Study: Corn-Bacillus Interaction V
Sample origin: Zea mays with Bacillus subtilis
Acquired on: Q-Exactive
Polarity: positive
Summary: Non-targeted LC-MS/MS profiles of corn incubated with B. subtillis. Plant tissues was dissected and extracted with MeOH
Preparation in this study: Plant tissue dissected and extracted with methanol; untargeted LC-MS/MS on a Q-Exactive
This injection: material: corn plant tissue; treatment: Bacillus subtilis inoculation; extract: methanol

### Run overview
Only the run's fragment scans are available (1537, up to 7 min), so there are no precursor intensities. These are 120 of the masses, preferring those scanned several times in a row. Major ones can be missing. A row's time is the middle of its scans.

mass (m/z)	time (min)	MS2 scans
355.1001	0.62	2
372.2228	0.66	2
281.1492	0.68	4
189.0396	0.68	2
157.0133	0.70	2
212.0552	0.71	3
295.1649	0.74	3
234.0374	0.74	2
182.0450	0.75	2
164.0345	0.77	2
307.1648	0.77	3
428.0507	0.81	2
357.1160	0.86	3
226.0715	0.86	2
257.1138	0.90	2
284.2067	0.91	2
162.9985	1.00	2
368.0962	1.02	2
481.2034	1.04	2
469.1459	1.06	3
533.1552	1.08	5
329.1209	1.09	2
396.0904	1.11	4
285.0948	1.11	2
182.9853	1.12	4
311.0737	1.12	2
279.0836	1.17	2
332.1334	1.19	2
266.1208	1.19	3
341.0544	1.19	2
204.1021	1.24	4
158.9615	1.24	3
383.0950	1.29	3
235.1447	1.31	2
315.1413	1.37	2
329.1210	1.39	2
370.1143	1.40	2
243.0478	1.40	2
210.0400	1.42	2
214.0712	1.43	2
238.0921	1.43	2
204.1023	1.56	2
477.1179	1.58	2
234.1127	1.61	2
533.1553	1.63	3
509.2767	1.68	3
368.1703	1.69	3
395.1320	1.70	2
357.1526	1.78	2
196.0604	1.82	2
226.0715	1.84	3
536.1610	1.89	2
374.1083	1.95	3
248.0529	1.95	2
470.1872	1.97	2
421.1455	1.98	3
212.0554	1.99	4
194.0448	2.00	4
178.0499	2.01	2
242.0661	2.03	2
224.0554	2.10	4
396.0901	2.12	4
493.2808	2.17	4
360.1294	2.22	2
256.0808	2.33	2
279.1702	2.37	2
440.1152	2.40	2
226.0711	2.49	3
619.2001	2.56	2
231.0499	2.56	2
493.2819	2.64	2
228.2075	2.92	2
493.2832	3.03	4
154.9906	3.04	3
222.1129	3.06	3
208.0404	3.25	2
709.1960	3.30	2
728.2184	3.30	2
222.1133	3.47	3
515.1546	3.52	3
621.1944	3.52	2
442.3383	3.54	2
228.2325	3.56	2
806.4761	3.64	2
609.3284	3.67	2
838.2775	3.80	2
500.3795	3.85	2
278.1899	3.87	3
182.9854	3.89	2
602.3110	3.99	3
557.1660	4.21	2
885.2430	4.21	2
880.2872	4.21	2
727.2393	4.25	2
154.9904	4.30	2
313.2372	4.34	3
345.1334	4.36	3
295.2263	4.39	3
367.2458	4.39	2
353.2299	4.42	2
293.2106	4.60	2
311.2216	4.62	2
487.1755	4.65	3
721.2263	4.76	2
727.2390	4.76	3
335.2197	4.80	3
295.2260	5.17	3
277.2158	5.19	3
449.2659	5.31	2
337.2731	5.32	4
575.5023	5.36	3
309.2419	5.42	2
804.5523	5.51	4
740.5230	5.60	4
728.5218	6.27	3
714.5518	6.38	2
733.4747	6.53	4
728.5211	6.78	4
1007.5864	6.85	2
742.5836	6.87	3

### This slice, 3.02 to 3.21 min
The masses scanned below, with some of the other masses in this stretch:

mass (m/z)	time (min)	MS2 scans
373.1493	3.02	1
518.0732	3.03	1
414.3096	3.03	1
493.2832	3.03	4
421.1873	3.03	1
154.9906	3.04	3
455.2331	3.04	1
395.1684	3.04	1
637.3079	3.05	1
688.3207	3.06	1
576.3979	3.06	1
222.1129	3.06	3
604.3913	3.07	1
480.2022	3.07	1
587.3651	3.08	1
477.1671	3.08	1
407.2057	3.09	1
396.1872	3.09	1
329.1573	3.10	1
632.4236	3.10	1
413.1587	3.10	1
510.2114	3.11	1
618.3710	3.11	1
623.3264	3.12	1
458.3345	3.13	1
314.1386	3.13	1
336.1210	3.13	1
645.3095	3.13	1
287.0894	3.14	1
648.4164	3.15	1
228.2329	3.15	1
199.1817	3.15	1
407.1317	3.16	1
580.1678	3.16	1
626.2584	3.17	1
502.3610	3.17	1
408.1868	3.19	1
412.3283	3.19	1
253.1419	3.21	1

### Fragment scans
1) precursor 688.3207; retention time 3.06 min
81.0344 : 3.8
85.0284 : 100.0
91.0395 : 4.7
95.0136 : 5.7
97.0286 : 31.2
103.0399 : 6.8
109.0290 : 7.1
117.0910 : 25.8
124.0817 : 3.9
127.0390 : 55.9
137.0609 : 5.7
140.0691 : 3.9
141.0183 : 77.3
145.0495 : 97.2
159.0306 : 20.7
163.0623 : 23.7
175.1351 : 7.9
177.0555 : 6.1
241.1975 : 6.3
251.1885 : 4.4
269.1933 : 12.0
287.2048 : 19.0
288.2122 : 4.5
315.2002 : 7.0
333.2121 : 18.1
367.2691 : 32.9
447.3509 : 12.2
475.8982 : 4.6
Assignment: Best ion formula, uncertain: C32H50NO15+. Confidence 0.82.
Peak assignments:
85.0284: C4H5O2+
91.0395: C3H7O3+
95.0136: C5H3O2+
97.0286: C5H5O2+
103.0399: C4H7O3+
109.0290: C6H5O2+
117.0910: C6H13O2+
127.0390: C6H7O3+
141.0183: C6H5O4+
145.0495: C6H9O4+
159.0306: C9H5NO2+•
163.0623: C9H9NO2+•
177.0555: C10H9O3+
367.2691: C18H39O7+

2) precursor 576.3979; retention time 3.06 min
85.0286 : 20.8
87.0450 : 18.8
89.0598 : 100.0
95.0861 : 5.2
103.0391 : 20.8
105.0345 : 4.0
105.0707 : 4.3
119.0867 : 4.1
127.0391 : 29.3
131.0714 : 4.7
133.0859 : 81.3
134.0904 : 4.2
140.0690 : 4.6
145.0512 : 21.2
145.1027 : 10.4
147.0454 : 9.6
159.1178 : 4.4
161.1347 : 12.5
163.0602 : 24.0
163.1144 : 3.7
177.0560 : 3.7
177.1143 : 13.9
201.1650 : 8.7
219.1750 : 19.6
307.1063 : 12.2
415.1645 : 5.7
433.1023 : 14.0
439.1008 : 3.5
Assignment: Composition C26H58NO12+; not identified further. Confidence 0.91. Class: Organooxygen compounds. A better scan would help confirm this.
Peak assignments:
85.0286: C4H5O2+
87.0450: C4H7O2+
89.0598: C4H9O2+
95.0861: C7H11+
103.0391: C4H7O3+
105.0707: C8H9+
127.0391: C6H7O3+
133.0859: C6H13O3+
159.1178: C12H15+
163.0602: C6H11O5+
177.1143: C11H15NO+•
219.1750: C15H23O+

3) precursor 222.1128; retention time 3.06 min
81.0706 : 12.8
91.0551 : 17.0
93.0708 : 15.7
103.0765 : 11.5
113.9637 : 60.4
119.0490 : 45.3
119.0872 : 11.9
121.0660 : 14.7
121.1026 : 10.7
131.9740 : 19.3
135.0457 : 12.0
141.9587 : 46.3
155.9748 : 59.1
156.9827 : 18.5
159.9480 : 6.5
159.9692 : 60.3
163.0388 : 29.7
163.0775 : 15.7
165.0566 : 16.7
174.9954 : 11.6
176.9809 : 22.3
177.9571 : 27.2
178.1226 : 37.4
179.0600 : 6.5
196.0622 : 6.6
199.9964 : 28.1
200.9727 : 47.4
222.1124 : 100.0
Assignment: Composition C12H16NO3+; not identified further. A better scan would help confirm this. Some main peaks are unassigned, so the spectrum may be mixed.

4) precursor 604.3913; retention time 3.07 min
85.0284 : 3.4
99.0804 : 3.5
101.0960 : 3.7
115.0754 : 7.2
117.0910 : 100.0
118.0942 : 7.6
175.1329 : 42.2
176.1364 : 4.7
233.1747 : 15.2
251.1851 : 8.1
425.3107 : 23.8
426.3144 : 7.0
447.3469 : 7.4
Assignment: C27H58NO13+; most likely C27H54O13 as [M+NH4]+. No structure assigned. Confidence 0.82.
Peak assignments:
115.0754: C6H11O2+
117.0910: C6H13O2+
175.1329: C9H19O3+
233.1747: C12H25O4+
251.1851: C12H27O5+
425.3107: C21H45O8+ (C6H13NO5 lost)
Possible structures for C27H54O13 [M+NH4]+ (probability):
14% CC(O)COC(C)COC(C)COC(C)COC(C)COC(C)COC(C)COC1OC(CO)C(O)C(O)C1O (in silico)
4% CC(CO)OCC(C)OCC(C)OCC(C)OCC(C)OCC(C)OCC(C)OC1OC(CO)C(O)C(O)C1O (in silico)
82% other

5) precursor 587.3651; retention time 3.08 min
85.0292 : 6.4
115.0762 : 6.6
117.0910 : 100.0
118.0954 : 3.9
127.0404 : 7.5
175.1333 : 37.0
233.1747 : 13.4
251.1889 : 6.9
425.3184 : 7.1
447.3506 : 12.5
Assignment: Appears at about the same time as scan 4, and the two masses fit one molecule, C27H54O13, as [M+NH4]+ there and [M+H]+ here. So this ion is probably C27H55O13+.
Peak assignments:
85.0292: C4H5O2+
115.0762: C6H11O2+
117.0910: C6H13O2+
175.1333: C9H19O3+
233.1747: C12H25O4+

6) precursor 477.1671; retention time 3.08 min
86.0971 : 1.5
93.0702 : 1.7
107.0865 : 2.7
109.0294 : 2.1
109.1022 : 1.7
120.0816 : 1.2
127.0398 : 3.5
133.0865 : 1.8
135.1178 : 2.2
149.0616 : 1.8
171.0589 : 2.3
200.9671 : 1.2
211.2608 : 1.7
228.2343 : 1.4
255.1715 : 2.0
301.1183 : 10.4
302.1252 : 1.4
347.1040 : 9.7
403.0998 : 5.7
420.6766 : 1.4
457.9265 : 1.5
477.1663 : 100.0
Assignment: Fragments with one fitting formula: 133.0865 C6H13O3+, 127.0398 C6H7O3+, 120.0816 C8H10N+, 93.0702 C7H9+, 86.0971 C5H12N+.

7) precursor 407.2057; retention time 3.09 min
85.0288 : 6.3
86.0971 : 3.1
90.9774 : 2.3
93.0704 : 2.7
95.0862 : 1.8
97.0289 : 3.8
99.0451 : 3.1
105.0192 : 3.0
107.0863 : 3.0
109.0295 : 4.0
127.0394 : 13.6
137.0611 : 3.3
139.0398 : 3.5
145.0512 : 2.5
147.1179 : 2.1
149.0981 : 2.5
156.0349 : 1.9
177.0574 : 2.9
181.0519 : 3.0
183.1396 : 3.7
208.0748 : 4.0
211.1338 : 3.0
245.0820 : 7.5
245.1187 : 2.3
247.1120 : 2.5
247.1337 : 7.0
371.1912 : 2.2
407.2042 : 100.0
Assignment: Fragments with one fitting formula: 139.0398 C7H7O3+, 127.0394 C6H7O3+, 107.0863 C8H11+, 97.0289 C5H5O2+, 95.0862 C7H11+, 93.0704 C7H9+, 86.0971 C5H12N+, 85.0288 C4H5O2+.

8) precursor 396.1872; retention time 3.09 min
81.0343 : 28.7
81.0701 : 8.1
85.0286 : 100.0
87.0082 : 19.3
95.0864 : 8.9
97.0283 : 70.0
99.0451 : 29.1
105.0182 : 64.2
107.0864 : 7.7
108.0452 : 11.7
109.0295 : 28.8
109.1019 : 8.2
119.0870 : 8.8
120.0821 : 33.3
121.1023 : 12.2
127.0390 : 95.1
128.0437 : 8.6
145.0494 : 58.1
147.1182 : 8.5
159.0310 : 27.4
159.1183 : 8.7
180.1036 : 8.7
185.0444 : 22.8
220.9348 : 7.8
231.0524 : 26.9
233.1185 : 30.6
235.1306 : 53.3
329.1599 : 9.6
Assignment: Best ion formula, uncertain: C16H30NO10+. Confidence 0.80.
Peak assignments:
81.0343: C5H5O+
81.0701: C6H9+
85.0286: C4H5O2+
87.0082: C3H3O3+
95.0864: C7H11+
97.0283: C5H5O2+
105.0182: C3H5O4+
107.0864: C8H11+
109.1019: C8H13+
127.0390: C6H7O3+
145.0494: C6H9O4+
159.0310: C9H5NO2+•
185.0444: C8H9O5+
233.1185: C14H17O3+

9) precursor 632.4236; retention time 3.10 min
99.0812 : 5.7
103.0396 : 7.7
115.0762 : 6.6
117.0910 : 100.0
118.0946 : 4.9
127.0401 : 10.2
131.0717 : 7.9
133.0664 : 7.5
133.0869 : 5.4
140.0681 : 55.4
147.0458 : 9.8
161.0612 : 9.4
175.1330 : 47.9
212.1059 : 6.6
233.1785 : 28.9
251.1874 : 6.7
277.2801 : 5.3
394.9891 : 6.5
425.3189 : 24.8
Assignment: Fragments with one fitting formula: 115.0762 C6H11O2+, 103.0396 C4H7O3+, 99.0812 C6H11O+.

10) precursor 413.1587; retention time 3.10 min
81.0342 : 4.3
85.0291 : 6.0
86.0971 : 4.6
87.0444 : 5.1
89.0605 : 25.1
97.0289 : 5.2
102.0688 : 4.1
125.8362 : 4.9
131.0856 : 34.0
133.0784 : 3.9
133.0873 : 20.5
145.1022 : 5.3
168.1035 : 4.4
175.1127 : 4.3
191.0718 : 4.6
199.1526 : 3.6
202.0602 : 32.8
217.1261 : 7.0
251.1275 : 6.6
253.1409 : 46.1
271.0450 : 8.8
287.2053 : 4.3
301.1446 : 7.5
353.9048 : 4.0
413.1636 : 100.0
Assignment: Fragments with one fitting formula: 131.0856 C10H11+, 97.0289 C5H5O2+, 89.0605 C4H9O2+, 87.0444 C4H7O2+, 86.0971 C5H12N+, 85.0291 C4H5O2+, 81.0342 C5H5O+.

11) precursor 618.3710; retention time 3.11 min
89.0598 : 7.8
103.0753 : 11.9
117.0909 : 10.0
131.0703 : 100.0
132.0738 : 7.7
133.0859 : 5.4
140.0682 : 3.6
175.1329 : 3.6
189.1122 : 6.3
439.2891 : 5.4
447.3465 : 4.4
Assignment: Best ion formula, uncertain: C27H56NO14+. Confidence 0.57.
Peak assignments:
89.0598: C4H9O2+
103.0753: C5H11O2+
117.0909: C6H13O2+
131.0703: C6H11O3+
133.0859: C6H13O3+
189.1122: C9H17O4+
439.2891: C21H43O9+ (C6H13NO5 lost)

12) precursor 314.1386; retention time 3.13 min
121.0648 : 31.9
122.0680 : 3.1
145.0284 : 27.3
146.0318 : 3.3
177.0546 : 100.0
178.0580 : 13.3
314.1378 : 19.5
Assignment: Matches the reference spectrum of feruloyltyramine. Formula C18H19NO4, ion [M+H]+, structure COc1cc(C=CC(O)=NCCc2ccc(O)cc2)ccc1O. No standard was run, so an isomer is possible.
Peak assignments:
121.0648: C8H9O+ (C10H11NO3 lost)
145.0284: C9H5O2+ (C9H15NO2 lost)
177.0546: C10H9O3+ (C8H11NO lost)
314.1378: C18H20NO4+ (precursor)

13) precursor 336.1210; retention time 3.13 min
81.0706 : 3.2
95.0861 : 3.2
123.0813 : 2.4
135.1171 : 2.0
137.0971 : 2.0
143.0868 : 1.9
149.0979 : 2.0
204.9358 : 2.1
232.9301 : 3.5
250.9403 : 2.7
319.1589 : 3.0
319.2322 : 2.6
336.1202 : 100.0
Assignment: Comes out with scan 12, and together they fit one molecule, C18H19NO4, as [M+H]+ there and [M+Na]+ here. So this ion is probably C18H19NNaO4+.

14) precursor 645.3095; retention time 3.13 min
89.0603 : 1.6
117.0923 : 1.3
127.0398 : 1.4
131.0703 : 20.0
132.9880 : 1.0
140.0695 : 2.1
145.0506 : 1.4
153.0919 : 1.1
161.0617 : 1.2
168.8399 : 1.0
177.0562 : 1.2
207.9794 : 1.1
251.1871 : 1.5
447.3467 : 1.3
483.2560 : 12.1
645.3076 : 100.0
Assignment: Mass differences fit C6H10O5 to 483.2560. Fragments with one fitting formula: 153.0919 C9H13O2+, 127.0398 C6H7O3+, 89.0603 C4H9O2+.

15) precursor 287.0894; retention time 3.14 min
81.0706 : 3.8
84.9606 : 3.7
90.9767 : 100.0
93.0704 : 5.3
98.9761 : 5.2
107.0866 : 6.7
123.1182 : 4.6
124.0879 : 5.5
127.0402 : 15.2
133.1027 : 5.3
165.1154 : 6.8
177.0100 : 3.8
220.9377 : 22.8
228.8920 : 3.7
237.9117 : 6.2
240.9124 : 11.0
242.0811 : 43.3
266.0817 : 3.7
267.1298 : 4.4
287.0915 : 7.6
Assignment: Best ion formula, uncertain: C14H16NaO5+. Another ion of the same compound would help confirm this. Some main peaks are unassigned, so the spectrum may be mixed.

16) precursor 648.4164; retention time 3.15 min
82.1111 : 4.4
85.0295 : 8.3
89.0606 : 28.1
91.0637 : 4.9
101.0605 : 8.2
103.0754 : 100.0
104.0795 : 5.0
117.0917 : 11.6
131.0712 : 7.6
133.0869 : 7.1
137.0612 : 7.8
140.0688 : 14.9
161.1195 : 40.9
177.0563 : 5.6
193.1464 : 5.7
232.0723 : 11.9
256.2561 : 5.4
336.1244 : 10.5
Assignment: Fragments with one fitting formula: 131.0712 C6H11O3+, 117.0917 C6H13O2+, 101.0605 C5H9O2+, 89.0606 C4H9O2+.

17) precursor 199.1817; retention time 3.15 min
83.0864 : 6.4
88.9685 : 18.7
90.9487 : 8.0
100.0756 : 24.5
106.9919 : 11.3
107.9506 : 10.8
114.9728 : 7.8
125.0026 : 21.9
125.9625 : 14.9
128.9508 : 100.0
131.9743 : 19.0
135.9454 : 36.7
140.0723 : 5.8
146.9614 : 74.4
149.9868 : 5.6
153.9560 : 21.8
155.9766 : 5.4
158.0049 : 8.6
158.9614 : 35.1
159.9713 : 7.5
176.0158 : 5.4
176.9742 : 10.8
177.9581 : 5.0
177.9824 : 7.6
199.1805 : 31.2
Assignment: Best ion formula, uncertain: C11H23N2O+. This spectrum alone may not be enough to confirm it. Some main peaks are unassigned, so the spectrum may be mixed.

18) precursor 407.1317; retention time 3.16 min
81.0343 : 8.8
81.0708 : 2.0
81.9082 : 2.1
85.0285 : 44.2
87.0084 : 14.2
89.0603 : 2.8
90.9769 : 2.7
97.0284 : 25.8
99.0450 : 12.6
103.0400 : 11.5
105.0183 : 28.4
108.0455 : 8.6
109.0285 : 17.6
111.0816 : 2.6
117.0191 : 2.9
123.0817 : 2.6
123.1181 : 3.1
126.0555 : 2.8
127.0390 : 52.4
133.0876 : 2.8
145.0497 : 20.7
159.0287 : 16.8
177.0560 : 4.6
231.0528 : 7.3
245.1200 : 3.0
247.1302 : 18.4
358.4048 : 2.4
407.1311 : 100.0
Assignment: C20H23O9+; most likely C20H22O9 as [M+H]+. No structure assigned. A better scan would help confirm this. Confidence 0.71.
Peak assignments:
81.0343: C5H5O+
85.0285: C4H5O2+
87.0084: C3H3O3+
89.0603: C4H9O2+
97.0284: C5H5O2+
99.0450: C5H7O2+
105.0183: C3H5O4+
109.0285: C6H5O2+
117.0191: C4H5O4+
127.0390: C6H7O3+
145.0497: C6H9O4+
159.0287: C6H7O5+
407.1311: C20H23O9+ (precursor)

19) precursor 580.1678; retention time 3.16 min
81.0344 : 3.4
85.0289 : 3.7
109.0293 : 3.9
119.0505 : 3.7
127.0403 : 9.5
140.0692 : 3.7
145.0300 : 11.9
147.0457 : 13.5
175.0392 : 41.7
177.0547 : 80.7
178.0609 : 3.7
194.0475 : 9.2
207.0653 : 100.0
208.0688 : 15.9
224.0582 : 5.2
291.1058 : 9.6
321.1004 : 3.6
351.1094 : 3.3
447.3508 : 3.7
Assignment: Best ion formula, uncertain: C26H30NO14+. Confidence 0.87. Class: Cinnamic acids and derivatives. A better scan would help confirm this.
Peak assignments:
175.0392: C10H7O3+
177.0547: C10H9O3+
207.0653: C11H11O4+
291.1058: C12H19O8+

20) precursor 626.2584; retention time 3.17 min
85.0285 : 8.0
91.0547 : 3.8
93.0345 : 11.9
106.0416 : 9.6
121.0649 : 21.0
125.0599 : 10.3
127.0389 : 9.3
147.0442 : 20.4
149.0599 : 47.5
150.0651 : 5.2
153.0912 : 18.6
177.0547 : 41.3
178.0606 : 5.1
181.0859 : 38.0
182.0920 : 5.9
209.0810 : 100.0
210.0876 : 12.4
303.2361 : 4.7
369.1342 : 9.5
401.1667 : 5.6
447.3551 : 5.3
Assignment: Best ion formula, uncertain: C33H40NO11+. Confidence 0.75.
Peak assignments:
85.0285: C4H5O2+
121.0649: C8H9O+
125.0599: C7H9O2+
127.0389: C6H7O3+
147.0442: C9H7O2+
149.0599: C9H9O2+
153.0912: C9H13O2+
177.0547: C10H9O3+
181.0859: C10H13O3+
209.0810: C11H13O4+
210.0876: C11H14O4+•
369.1342: C21H21O6+

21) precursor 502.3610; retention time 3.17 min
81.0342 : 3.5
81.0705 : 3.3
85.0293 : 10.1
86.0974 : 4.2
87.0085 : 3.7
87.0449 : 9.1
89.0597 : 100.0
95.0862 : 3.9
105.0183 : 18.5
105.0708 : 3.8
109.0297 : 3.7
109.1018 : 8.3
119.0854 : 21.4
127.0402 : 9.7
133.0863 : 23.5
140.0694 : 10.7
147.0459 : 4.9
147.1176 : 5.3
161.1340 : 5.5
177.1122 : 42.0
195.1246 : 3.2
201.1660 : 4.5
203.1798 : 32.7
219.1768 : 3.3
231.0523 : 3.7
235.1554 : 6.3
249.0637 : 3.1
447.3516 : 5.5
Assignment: Fragments with one fitting formula: 147.1176 C11H15+, 133.0863 C6H13O3+, 119.0854 C9H11+, 109.1018 C8H13+, 105.0183 C3H5O4+, 89.0597 C4H9O2+, 87.0449 C4H7O2+, 85.0293 C4H5O2+.

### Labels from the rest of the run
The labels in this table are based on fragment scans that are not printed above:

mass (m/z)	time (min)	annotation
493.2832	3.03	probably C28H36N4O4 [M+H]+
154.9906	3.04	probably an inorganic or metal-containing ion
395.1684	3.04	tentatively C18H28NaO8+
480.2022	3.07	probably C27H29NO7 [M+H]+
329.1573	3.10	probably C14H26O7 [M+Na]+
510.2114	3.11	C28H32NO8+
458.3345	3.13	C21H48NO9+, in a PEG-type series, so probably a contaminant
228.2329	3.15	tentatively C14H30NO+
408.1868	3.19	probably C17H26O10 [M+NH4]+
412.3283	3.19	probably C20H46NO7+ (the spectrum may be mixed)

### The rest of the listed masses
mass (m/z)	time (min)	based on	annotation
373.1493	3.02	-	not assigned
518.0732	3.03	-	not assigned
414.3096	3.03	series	probably an ethoxylated polymer, one of a series with steps of C2H4O
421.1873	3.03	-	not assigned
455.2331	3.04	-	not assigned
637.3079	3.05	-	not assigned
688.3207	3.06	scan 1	tentatively C32H50NO15+
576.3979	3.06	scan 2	probably C26H58NO12+
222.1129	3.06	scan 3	probably C12H16NO3+ (the spectrum may be mixed)
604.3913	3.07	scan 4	probably C27H54O13 [M+NH4]+
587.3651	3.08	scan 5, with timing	probably [M+H]+ of the molecule that gives 604.3913 (C27H54O13)
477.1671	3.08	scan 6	not assigned
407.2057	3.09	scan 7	not assigned
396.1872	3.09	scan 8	tentatively C16H30NO10+
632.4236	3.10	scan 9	not assigned
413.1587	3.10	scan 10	not assigned
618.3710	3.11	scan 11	tentatively C27H56NO14+
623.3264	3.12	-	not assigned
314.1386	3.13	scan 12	putatively feruloyltyramine, C18H19NO4 [M+H]+
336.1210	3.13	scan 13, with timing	probably [M+Na]+ of the molecule that gives 314.1386 (putatively feruloyltyramine)
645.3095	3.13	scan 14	not assigned
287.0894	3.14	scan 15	tentatively C14H16NaO5+ (the spectrum may be mixed)
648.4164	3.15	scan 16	not assigned
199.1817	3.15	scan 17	tentatively C11H23N2O+ (the spectrum may be mixed)
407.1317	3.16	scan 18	probably C20H22O9 [M+H]+
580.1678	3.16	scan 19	tentatively C26H30NO14+
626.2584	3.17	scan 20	tentatively C33H40NO11+
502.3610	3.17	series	probably an ethoxylated polymer, one of a series with steps of C2H4O
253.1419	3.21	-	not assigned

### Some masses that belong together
- At 3.07 min, 2 masses probably come from one molecule, C27H54O13: 604.3913 [M+NH4]+ and 587.3651 [M+H]+.
- At 3.13 min, 2 masses probably come from one molecule, putatively feruloyltyramine (C18H19NO4): 314.1386 [M+H]+ and 336.1210 [M+Na]+.